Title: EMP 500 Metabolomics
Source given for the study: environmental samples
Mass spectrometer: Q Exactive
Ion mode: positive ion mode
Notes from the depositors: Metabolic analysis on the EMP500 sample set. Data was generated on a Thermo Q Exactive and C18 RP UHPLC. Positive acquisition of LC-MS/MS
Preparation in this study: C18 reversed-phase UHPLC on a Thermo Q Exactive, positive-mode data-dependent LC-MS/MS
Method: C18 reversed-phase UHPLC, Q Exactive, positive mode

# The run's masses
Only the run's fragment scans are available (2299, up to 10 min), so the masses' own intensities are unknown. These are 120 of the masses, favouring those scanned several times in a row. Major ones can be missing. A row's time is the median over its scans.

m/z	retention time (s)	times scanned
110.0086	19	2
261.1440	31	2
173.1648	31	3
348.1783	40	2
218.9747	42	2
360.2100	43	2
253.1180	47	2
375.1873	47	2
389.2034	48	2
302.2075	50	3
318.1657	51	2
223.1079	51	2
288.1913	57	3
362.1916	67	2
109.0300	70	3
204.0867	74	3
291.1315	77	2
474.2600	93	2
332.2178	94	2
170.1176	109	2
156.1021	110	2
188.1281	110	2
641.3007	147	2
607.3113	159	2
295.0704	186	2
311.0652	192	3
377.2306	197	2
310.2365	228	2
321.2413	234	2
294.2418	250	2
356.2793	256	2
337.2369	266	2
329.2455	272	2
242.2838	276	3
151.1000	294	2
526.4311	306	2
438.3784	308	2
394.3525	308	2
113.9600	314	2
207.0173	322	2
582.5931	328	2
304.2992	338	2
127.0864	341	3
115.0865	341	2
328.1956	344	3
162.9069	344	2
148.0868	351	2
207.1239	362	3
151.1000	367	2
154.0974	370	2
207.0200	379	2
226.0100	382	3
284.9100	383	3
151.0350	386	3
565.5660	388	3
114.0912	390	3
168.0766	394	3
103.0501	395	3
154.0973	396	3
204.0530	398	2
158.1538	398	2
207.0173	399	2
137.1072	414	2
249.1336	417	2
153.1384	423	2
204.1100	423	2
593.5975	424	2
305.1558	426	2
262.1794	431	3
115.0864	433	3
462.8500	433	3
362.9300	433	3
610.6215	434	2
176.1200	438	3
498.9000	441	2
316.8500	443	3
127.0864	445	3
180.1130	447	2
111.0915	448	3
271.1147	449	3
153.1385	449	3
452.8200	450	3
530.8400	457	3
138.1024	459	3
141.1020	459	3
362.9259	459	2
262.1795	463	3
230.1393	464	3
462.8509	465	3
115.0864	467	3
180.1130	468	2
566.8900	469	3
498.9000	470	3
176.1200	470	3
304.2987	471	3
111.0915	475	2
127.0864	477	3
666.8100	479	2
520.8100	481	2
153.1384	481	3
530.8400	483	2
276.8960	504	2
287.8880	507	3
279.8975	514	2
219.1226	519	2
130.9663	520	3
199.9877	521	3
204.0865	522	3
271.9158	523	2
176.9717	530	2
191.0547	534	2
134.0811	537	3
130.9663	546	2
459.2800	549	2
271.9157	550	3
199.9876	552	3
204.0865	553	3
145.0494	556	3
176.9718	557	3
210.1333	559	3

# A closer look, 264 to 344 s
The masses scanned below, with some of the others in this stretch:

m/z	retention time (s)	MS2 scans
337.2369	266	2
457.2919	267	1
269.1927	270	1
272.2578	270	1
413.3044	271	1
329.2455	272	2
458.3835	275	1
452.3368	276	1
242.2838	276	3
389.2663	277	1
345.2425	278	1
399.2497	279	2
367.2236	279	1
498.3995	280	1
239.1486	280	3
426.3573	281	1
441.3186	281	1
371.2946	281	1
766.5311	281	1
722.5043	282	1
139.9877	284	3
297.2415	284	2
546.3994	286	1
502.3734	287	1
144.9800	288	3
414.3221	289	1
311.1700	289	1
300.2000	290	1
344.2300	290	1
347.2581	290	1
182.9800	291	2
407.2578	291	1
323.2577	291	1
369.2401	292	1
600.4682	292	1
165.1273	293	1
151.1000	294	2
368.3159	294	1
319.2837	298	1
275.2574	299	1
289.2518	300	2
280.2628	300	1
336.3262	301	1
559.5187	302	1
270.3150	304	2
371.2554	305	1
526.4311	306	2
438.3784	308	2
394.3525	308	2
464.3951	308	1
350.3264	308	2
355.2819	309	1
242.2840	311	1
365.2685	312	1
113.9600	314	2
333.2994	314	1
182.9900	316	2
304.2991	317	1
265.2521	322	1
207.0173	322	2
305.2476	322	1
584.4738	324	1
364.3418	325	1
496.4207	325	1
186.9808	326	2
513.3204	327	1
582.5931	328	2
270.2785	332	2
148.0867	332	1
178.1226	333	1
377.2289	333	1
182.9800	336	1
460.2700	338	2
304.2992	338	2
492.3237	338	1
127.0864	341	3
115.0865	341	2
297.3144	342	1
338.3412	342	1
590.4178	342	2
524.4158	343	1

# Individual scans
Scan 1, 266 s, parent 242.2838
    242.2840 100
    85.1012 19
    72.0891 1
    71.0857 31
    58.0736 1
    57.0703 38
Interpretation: The ion is C16H36N+. Likely class: Organonitrogen compounds.
Assigned peaks: 242.2840: C16H36N+ (precursor); 85.1012: C6H13+; 71.0857: C5H11+; 57.0703: C4H9+

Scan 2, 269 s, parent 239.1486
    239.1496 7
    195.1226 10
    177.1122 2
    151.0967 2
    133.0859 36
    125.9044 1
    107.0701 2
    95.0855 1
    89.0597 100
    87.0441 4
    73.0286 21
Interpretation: The ion is C10H23O6+. May be an in-source fragment.
Assigned peaks: 239.1496: C10H23O6+ (precursor); 195.1226: C8H19O5+; 133.0859: C6H13O3+; 89.0597: C4H9O2+; 87.0441: C4H7O2+; 73.0286: C3H5O2+

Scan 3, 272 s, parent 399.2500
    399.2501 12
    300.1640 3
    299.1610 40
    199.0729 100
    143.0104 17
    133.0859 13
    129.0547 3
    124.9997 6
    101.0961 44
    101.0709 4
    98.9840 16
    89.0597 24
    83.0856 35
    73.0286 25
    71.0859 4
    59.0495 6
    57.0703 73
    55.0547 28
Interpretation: [M+H]+ of C18H39O7P: Tri(butoxyethyl)phosphate, CCCCOCCOP(=O)(OCCOCCCC)OCCOCCCC. Likely class: Organic phosphoric acids and derivatives.
Candidates for C18H39O7P [M+H]+, with the chance of each: Tri(butoxyethyl)phosphate, CCCCOCCOP(=O)(OCCOCCCC)OCCOCCCC (0.95); none of these (0.05)
Assigned peaks: 399.2501: C18H40O7P+ (precursor); 299.1610: C12H28O6P+; 199.0729: C6H16O5P+; 143.0104: C2H8O5P+; 133.0859: C6H13O3+; 124.9997: C2H6O4P+; 101.0961: C6H13O+; 98.9840: H4O4P+; 89.0597: C4H9O2+; 83.0856: C6H11+; 73.0286: C3H5O2+; 59.0495: C3H7O+; 57.0703: C4H9+; 55.0547: C4H7+

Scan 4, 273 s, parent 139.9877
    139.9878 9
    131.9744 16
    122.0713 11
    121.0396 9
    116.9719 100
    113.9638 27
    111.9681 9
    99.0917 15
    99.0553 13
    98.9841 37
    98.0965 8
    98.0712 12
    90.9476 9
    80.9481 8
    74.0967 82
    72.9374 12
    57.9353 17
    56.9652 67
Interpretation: Likely inorganic or metal-containing ion.

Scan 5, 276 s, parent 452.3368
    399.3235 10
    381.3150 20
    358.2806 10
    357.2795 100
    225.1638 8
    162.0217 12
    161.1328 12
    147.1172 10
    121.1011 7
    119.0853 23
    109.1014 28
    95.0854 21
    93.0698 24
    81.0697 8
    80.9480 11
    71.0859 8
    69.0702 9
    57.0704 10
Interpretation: C26H46NO5+; most likely C26H42O5 as [M+NH4]+. No structure assigned. Likely class: Steroids and steroid derivatives.
Candidates for C26H42O5 [M+NH4]+, with the chance of each: CC(=O)OC1CC2C(CCC3CC(O)CCC32C)C2CCC(C(C)CCC(=O)O)C12C (0.15); CC(=O)OC1CC2CC(O)CCC2(C)C2CCC3(C)C(C(C)CCC(=O)O)CCC3C12 (0.14); CC(=O)OC1CCC2(C)C(C1)CC(O)C1C2CCC2(C)C(C(C)CCC(=O)O)CCC12 (0.05); CC(=O)OC1CCC2(C)C(CCC3C2CC(O)C2(C)C(C(C)CCC(=O)O)CCC32)C1 (0.05); CC(=O)OC1CCC2(C)C3CCC4(C)C(C(C)CCC(=O)O)CCC4C3CCC2(O)C1 (0.04); none of these (0.57)
Assigned peaks: 357.2795: C24H37O2+; 225.1638: C17H21+; 161.1328: C12H17+; 147.1172: C11H15+; 121.1011: C9H13+; 119.0853: C9H11+; 109.1014: C8H13+; 95.0854: C7H11+; 93.0698: C7H9+; 81.0697: C6H9+; 71.0859: C5H11+; 69.0702: C5H9+; 57.0704: C4H9+

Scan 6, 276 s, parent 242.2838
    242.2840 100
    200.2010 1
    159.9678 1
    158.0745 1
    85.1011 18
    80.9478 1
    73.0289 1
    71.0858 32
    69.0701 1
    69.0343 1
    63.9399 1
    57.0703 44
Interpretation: The ion is C16H36N+. Likely class: Organonitrogen compounds.
Assigned peaks: 242.2840: C16H36N+ (precursor); 85.1011: C6H13+; 71.0858: C5H11+; 57.0703: C4H9+

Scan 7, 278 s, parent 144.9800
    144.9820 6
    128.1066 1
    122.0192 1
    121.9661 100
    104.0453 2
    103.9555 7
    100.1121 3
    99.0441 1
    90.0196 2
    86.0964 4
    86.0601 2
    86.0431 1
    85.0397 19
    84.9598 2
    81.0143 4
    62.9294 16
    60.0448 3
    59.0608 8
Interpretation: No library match. No confident formula.

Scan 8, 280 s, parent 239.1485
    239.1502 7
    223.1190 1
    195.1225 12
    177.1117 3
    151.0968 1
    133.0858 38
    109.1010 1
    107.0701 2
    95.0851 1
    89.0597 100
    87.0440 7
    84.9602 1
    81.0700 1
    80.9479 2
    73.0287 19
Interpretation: The ion is C10H23O6+. Likely class: Organooxygen compounds.
Assigned peaks: 239.1502: C10H23O6+ (precursor); 195.1225: C8H19O5+; 133.0858: C6H13O3+; 89.0597: C4H9O2+; 87.0440: C4H7O2+; 73.0287: C3H5O2+

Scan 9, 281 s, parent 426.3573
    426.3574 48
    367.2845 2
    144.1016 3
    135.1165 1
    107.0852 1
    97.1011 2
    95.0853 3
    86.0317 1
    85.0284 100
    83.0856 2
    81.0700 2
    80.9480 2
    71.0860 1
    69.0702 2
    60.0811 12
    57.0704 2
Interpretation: The ion is C25H48NO4+.
Assigned peaks: 426.3574: C25H48NO4+ (precursor); 85.0284: C4H5O2+; 60.0811: C3H10N+

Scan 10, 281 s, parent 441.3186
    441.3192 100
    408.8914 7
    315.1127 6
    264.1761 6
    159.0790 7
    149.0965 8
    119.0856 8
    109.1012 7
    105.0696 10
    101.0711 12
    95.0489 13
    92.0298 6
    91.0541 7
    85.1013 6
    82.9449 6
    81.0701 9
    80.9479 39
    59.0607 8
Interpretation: Best ion formula, uncertain: C25H45O6+. A better scan would help confirm this.

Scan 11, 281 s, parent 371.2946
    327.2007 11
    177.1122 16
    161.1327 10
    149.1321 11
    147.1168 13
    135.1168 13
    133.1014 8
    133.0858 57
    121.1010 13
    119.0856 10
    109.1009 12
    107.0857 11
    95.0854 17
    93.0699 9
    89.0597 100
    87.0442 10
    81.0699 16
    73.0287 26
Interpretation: C25H39O2+; most likely C25H42O4 as [M+H-2H2O]+. No structure assigned. Likely class: Steroids and steroid derivatives.
Assigned peaks: 161.1327: C12H17+; 149.1321: C11H17+; 147.1168: C11H15+; 135.1168: C10H15+; 133.1014: C10H13+; 121.1010: C9H13+; 119.0856: C9H11+; 109.1009: C8H13+; 107.0857: C8H11+; 95.0854: C7H11+; 93.0699: C7H9+; 87.0442: C4H7O2+; 81.0699: C6H9+; 73.0287: C3H5O2+

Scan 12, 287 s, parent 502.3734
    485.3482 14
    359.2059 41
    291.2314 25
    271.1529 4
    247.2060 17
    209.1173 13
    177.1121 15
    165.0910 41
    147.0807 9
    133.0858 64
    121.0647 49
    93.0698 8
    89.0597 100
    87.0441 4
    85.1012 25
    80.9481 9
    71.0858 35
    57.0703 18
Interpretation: The ion is C27H52NO7+.
Assigned peaks: 485.3482: C27H49O7+; 359.2059: C18H31O7+; 247.2060: C17H27O+; 209.1173: C12H17O3+; 165.0910: C10H13O2+; 147.0807: C10H11O+; 121.0647: C8H9O+; 93.0698: C7H9+; 87.0441: C4H7O2+; 85.1012: C6H13+; 71.0858: C5H11+; 57.0703: C4H9+

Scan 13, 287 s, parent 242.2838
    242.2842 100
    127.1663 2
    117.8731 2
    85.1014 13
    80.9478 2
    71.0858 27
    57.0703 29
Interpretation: The ion is C16H36N+. Likely class: Organonitrogen compounds.
Assigned peaks: 242.2842: C16H36N+ (precursor); 85.1014: C6H13+; 71.0858: C5H11+; 57.0703: C4H9+

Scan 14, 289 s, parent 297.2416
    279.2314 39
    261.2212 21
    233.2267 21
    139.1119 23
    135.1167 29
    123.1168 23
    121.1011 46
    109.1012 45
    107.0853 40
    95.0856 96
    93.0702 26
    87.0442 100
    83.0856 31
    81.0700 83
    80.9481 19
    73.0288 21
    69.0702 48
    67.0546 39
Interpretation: C18H33O3+; most likely C18H32O3 as [M+H]+. No structure assigned.
Assigned peaks: 279.2314: C18H31O2+; 261.2212: C18H29O+; 233.2267: C17H29+; 139.1119: C9H15O+; 135.1167: C10H15+; 123.1168: C9H15+; 121.1011: C9H13+; 109.1012: C8H13+; 107.0853: C8H11+; 95.0856: C7H11+; 93.0702: C7H9+; 87.0442: C4H7O2+; 83.0856: C6H11+; 81.0700: C6H9+; 73.0288: C3H5O2+; 69.0702: C5H9+; 67.0546: C5H7+

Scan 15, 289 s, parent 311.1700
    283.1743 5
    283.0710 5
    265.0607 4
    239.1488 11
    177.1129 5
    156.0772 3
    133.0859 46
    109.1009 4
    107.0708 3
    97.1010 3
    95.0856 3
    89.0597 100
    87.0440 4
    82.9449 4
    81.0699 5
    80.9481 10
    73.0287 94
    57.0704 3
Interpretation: C13H27O8+; most likely C13H26O8 as [M+H]+. No structure assigned.
Candidates for C13H26O8 [M+H]+, with the chance of each: O=COCCOCCOCCOCCOCCOCCO (0.57); O=C(O)CCOCCOCCOCCOCCOCCO (0.03); none of these (0.40)
Assigned peaks: 283.1743: C12H27O7+; 239.1488: C10H23O6+; 177.1129: C8H17O4+; 133.0859: C6H13O3+; 89.0597: C4H9O2+; 81.0699: C6H9+; 73.0287: C3H5O2+

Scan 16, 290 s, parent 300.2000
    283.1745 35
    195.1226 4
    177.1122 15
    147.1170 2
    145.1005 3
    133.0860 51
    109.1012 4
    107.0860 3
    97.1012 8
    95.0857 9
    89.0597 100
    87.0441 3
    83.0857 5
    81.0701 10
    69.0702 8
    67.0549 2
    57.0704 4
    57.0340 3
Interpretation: [M+NH4]+ of C12H26O7: Hexaethylene glycol, OCCOCCOCCOCCOCCOCCO. Likely class: Organooxygen compounds.
Candidates for C12H26O7 [M+NH4]+, with the chance of each: Hexaethylene glycol, OCCOCCOCCOCCOCCOCCO (0.91); none of these (0.09)
Assigned peaks: 283.1745: C12H27O7+; 195.1226: C8H19O5+; 133.0860: C6H13O3+; 109.1012: C8H13+; 97.1012: C7H13+; 95.0857: C7H11+; 89.0597: C4H9O2+; 83.0857: C6H11+; 81.0701: C6H9+; 69.0702: C5H9+; 57.0704: C4H9+

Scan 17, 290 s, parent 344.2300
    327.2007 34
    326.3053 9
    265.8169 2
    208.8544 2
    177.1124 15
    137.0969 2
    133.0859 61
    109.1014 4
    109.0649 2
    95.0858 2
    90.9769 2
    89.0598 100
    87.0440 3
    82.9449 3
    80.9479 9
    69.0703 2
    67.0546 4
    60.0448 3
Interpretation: [M+NH4]+ of C14H30O8: heptaethylene glycol, OCCOCCOCCOCCOCCOCCOCCO. Likely class: Organooxygen compounds.
Candidates for C14H30O8 [M+NH4]+, with the chance of each: heptaethylene glycol, OCCOCCOCCOCCOCCOCCOCCO (0.94); none of these (0.06)
Assigned peaks: 327.2007: C14H31O8+; 177.1124: C8H17O4+; 133.0859: C6H13O3+; 89.0598: C4H9O2+

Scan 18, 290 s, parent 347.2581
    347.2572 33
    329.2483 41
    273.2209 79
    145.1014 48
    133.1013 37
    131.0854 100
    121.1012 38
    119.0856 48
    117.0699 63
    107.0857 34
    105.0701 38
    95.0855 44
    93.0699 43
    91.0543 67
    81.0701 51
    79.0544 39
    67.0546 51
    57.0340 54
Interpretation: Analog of 7-ethenyl-1,4a,7-trimethyl-6-oxo-2,3,4,8,8a,9,10,10a-octahydrophenanthrene-1-carboxylic acid (C=CC1(C)CC2CCC3C(C)(C(=O)O)CCCC3(C)C2=CC1=O); mass difference +30.0470, +C2H6. 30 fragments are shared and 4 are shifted. Formula C22H34O3, [M+H]+. The link is tentative.
Assigned peaks: 347.2572: C22H35O3+ (precursor); 145.1014: C11H13+; 133.1013: C10H13+; 131.0854: C10H11+; 121.1012: C9H13+; 119.0856: C9H11+; 117.0699: C9H9+; 107.0857: C8H11+; 105.0701: C8H9+; 95.0855: C7H11+; 93.0699: C7H9+; 91.0543: C7H7+; 81.0701: C6H9+; 79.0544: C6H7+; 67.0546: C5H7+

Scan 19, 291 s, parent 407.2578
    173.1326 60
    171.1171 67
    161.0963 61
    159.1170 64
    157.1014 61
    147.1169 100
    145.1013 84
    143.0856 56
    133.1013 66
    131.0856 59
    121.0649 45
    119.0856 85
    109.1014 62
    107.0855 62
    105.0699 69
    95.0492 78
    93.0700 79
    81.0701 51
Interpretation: Best ion formula, uncertain: C27H35O3+.
Assigned peaks: 173.1326: C13H17+; 171.1171: C13H15+; 161.0963: C11H13O+; 159.1170: C12H15+; 157.1014: C12H13+; 147.1169: C11H15+; 145.1013: C11H13+; 143.0856: C11H11+; 133.1013: C10H13+; 131.0856: C10H11+; 121.0649: C8H9O+; 119.0856: C9H11+; 109.1014: C8H13+; 107.0855: C8H11+; 105.0699: C8H9+; 95.0492: C6H7O+; 93.0700: C7H9+; 81.0701: C6H9+

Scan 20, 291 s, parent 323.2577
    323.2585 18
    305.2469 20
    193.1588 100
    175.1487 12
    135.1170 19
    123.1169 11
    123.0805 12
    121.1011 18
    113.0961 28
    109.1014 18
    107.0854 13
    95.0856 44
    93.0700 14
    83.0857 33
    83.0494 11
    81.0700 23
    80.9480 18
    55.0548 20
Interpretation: The ion is C20H35O3+.
Assigned peaks: 323.2585: C20H35O3+ (precursor); 305.2469: C20H33O2+; 193.1588: C13H21O+; 175.1487: C13H19+; 135.1170: C10H15+; 123.1169: C9H15+; 123.0805: C8H11O+; 121.1011: C9H13+; 113.0961: C7H13O+; 109.1014: C8H13+; 107.0854: C8H11+; 95.0856: C7H11+; 93.0700: C7H9+; 83.0857: C6H11+; 83.0494: C5H7O+; 81.0700: C6H9+; 55.0548: C4H7+

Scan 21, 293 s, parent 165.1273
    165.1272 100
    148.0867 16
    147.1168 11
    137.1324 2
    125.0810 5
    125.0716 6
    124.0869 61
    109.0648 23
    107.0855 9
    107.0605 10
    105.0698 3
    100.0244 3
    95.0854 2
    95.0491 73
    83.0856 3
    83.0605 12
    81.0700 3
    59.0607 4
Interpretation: The ion is C11H17O+.
Assigned peaks: 165.1272: C11H17O+ (precursor); 147.1168: C11H15+; 109.0648: C7H9O+; 107.0855: C8H11+; 105.0698: C8H9+; 95.0491: C6H7O+; 83.0856: C6H11+; 81.0700: C6H9+

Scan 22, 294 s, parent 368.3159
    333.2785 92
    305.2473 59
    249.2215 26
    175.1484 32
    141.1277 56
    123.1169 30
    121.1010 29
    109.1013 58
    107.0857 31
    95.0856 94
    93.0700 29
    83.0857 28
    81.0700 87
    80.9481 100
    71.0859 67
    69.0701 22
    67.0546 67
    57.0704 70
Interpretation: Best ion formula, uncertain: C22H42NO3+.
Assigned peaks: 333.2785: C22H37O2+; 305.2473: C20H33O2+; 249.2215: C17H29O+; 175.1484: C13H19+; 141.1277: C9H17O+; 123.1169: C9H15+; 121.1010: C9H13+; 109.1013: C8H13+; 107.0857: C8H11+; 95.0856: C7H11+; 93.0700: C7H9+; 83.0857: C6H11+; 81.0700: C6H9+; 71.0859: C5H11+; 69.0701: C5H9+; 67.0546: C5H7+; 57.0704: C4H9+

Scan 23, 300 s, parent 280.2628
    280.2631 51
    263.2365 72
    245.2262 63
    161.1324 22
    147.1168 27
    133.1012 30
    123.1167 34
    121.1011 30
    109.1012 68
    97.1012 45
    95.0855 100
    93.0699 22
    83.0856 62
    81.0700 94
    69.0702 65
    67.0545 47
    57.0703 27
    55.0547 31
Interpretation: A weak lead: FA 18:2 amide, C18H33NO, [M+H]+.
Assigned peaks: 280.2631: C18H34NO+ (precursor); 263.2365: C18H31O+; 245.2262: C18H29+; 147.1168: C11H15+; 133.1012: C10H13+; 123.1167: C9H15+; 121.1011: C9H13+; 109.1012: C8H13+; 97.1012: C7H13+; 95.0855: C7H11+; 93.0699: C7H9+; 83.0856: C6H11+; 81.0700: C6H9+; 69.0702: C5H9+; 67.0545: C5H7+; 57.0703: C4H9+; 55.0547: C4H7+

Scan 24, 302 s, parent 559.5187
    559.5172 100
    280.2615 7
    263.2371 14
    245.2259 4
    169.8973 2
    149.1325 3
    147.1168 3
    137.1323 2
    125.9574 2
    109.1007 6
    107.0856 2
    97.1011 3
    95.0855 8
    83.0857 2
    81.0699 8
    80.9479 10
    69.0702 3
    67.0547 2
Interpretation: Comes out with scan 23, and together they fit one molecule, C18H33NO, as [M+H]+ there and [2M+H]+ here. That would make the ion C36H67N2O2+.
Assigned peaks: 559.5172: C36H67N2O2+ (precursor); 263.2371: C18H31O+; 245.2259: C18H29+; 149.1325: C11H17+; 147.1168: C11H15+; 137.1323: C10H17+; 109.1007: C8H13+; 107.0856: C8H11+; 97.1011: C7H13+; 95.0855: C7H11+; 83.0857: C6H11+; 81.0699: C6H9+; 69.0702: C5H9+; 67.0547: C5H7+

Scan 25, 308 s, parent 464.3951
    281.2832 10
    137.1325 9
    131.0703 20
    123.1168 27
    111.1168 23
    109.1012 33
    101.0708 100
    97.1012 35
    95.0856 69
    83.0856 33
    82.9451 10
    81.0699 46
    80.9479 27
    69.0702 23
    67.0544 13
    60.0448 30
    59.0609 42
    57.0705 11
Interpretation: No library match. Ranked ion formulas (unconfirmed): C26H50N5O2+ 0.22. Small ions: 137.1325 C10H17+, 131.0703 C6H11O3+, 123.1168 C9H15+, 111.1168 C8H15+, 109.1012 C8H13+, 101.0708 C4H9N2O+, 97.1012 C7H13+, 95.0856 C7H11+, 83.0856 C6H11+, 81.0699 C6H9+, 69.0702 C5H9+, 67.0544 C5H7+, 60.0448 C2H6NO+, 59.0609 C2H7N2+, 57.0705 C4H9+.

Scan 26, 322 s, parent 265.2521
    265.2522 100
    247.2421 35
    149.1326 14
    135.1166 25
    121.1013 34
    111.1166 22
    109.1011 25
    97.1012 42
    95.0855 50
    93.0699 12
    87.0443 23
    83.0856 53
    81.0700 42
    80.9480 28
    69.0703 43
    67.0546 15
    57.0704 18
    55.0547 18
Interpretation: The ion is C18H33O+. Likely class: Fatty Acyls.
Assigned peaks: 265.2522: C18H33O+ (precursor); 247.2421: C18H31+; 149.1326: C11H17+; 135.1166: C10H15+; 121.1013: C9H13+; 111.1166: C8H15+; 109.1011: C8H13+; 97.1012: C7H13+; 95.0855: C7H11+; 93.0699: C7H9+; 83.0856: C6H11+; 81.0700: C6H9+; 69.0703: C5H9+; 67.0546: C5H7+; 57.0704: C4H9+; 55.0547: C4H7+

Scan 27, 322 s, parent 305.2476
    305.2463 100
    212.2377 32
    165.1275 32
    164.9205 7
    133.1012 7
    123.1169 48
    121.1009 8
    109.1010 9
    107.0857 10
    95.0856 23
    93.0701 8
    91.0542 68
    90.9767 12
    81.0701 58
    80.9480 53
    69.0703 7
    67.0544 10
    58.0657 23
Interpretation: The ion is C20H33O2+.
Assigned peaks: 305.2463: C20H33O2+ (precursor); 165.1275: C11H17O+; 133.1012: C10H13+; 123.1169: C9H15+; 121.1009: C9H13+; 109.1010: C8H13+; 107.0857: C8H11+; 95.0856: C7H11+; 93.0701: C7H9+; 91.0542: C7H7+; 81.0701: C6H9+; 69.0703: C5H9+; 67.0544: C5H7+

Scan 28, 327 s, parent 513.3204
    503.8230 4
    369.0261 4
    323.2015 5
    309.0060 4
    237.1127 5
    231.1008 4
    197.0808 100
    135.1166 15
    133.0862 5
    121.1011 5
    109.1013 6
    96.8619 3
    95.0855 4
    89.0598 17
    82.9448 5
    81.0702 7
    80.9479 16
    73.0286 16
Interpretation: C31H45O6+; most likely C31H44O6 as [M+H]+. No structure assigned.
Assigned peaks: 323.2015: C22H27O2+; 237.1127: C13H17O4+; 197.0808: C10H13O4+; 135.1166: C10H15+; 121.1011: C9H13+; 109.1013: C8H13+; 81.0702: C6H9+; 73.0286: C3H5O2+

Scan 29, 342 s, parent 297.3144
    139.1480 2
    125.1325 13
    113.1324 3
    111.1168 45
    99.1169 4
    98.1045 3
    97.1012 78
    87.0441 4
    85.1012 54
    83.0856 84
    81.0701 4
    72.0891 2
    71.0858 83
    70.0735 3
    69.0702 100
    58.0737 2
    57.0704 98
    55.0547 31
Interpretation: The ion is C20H41O+.
Assigned peaks: 125.1325: C9H17+; 111.1168: C8H15+; 99.1169: C7H15+; 97.1012: C7H13+; 85.1012: C6H13+; 83.0856: C6H11+; 71.0858: C5H11+; 69.0702: C5H9+; 57.0704: C4H9+; 55.0547: C4H7+

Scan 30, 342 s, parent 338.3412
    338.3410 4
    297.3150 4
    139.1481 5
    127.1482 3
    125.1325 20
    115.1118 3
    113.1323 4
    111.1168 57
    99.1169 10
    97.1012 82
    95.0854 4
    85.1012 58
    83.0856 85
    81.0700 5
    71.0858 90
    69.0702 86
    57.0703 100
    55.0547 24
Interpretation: The ion is C22H44NO+.
Assigned peaks: 338.3410: C22H44NO+ (precursor); 297.3150: C20H41O+; 139.1481: C10H19+; 125.1325: C9H17+; 111.1168: C8H15+; 99.1169: C7H15+; 97.1012: C7H13+; 85.1012: C6H13+; 83.0856: C6H11+; 81.0700: C6H9+; 71.0858: C5H11+; 69.0702: C5H9+; 57.0703: C4H9+; 55.0547: C4H7+

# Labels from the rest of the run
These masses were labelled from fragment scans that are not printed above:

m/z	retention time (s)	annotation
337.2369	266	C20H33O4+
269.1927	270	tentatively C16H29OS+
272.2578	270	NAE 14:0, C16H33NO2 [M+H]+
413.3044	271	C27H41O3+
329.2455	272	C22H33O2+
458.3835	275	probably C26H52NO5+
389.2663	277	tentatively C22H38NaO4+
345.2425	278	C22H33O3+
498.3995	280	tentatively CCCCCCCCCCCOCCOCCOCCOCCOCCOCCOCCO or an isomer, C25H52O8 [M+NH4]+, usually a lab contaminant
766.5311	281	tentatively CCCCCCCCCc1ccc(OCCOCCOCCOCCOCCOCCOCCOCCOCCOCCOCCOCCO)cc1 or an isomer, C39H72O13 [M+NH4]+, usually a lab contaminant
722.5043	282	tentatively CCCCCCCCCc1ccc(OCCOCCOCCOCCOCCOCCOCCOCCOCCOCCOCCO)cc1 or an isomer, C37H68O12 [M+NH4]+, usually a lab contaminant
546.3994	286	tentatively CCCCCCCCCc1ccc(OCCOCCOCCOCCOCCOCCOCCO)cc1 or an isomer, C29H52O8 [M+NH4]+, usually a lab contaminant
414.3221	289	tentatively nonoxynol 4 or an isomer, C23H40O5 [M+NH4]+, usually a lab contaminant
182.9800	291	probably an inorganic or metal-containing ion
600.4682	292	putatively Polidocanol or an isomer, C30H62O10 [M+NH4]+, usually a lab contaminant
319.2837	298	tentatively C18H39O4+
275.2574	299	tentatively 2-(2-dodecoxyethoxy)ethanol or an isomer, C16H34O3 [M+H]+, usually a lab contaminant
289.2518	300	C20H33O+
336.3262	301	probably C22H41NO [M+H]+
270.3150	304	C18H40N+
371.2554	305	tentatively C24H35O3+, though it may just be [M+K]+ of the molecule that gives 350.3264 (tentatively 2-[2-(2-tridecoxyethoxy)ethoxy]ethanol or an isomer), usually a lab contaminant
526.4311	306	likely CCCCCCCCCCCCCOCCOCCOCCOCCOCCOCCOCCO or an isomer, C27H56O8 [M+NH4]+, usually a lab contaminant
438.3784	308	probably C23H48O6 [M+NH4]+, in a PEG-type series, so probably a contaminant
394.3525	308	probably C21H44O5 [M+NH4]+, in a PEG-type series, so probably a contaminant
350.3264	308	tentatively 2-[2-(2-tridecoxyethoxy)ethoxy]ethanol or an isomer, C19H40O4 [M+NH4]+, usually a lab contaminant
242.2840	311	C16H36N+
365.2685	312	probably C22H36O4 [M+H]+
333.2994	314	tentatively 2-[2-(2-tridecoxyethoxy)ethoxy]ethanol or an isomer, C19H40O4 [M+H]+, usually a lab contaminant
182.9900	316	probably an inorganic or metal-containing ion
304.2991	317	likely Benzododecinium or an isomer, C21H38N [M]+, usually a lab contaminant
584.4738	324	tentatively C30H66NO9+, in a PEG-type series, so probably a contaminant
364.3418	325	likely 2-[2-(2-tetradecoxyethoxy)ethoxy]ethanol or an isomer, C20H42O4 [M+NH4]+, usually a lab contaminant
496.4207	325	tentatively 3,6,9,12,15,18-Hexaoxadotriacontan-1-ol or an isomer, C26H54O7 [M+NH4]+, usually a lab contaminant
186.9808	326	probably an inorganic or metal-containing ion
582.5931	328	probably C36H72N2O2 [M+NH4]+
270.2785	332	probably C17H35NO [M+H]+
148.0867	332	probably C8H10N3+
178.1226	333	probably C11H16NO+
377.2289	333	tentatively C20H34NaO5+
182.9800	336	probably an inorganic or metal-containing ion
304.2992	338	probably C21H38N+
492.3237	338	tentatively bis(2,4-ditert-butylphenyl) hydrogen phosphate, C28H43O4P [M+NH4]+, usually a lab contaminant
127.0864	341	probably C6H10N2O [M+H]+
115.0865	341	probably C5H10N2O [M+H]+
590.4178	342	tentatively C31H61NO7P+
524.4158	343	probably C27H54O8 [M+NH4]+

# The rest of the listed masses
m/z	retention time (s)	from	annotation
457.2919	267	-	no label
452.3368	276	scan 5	probably C26H42O5 [M+NH4]+
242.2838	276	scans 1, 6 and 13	C16H36N+
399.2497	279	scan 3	Tri(butoxyethyl)phosphate, C18H39O7P [M+H]+, usually a lab contaminant
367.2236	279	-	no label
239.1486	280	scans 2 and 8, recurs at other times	C10H23O6+ (perhaps background, or a peak's tail)
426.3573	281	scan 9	C25H48NO4+
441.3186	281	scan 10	tentatively C25H45O6+
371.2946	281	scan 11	probably C25H42O4 [M+H-2H2O]+
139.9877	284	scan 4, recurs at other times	probably an inorganic or metal-containing ion (perhaps background, or a peak's tail)
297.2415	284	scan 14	probably C18H32O3 [M+H]+
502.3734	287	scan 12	C27H52NO7+, in a PEG-type series, so probably a contaminant
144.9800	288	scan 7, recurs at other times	no label (perhaps background, or a peak's tail)
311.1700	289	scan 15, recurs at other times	probably C13H26O8 [M+H]+ (perhaps background, or a peak's tail)
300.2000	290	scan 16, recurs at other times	Hexaethylene glycol, C12H26O7 [M+NH4]+, usually a lab contaminant (perhaps background, or a peak's tail)
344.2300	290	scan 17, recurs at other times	heptaethylene glycol, C14H30O8 [M+NH4]+, usually a lab contaminant (perhaps background, or a peak's tail)
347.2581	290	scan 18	probably C22H34O3 [M+H]+
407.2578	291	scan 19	tentatively C27H35O3+
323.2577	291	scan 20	C20H35O3+
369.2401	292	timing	probably [M+Na]+ of the molecule that gives 347.2581 (C22H34O3)
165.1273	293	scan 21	C11H17O+
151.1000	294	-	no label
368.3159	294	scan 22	tentatively C22H42NO3+
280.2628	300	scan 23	tentatively FA 18:2 amide, C18H33NO [M+H]+
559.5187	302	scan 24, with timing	probably [2M+H]+ of the molecule that gives 280.2628 (tentatively FA 18:2 amide)
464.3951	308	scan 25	no label
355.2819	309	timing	probably [M+Na]+ of the molecule that gives 333.2994 (tentatively 2-[2-(2-tridecoxyethoxy)ethoxy]ethanol or an isomer), usually a lab contaminant
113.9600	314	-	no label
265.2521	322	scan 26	C18H33O+
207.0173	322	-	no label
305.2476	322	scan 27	C20H33O2+
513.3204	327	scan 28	probably C31H44O6 [M+H]+
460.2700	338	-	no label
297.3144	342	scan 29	C20H41O+
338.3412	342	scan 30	C22H44NO+

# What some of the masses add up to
- At 290 s, 2 masses probably come from one molecule, C22H34O3: 347.2581 [M+H]+ and 369.2401 [M+Na]+.
- At 300 s, 2 masses probably come from one molecule, tentatively FA 18:2 amide (C18H33NO): 280.2628 [M+H]+ and 559.5187 [2M+H]+.
- At 314 s, 2 masses probably come from one molecule, tentatively 2-[2-(2-tridecoxyethoxy)ethoxy]ethanol or an isomer (C19H40O4), usually a lab contaminant: 333.2994 [M+H]+ and 355.2819 [M+Na]+.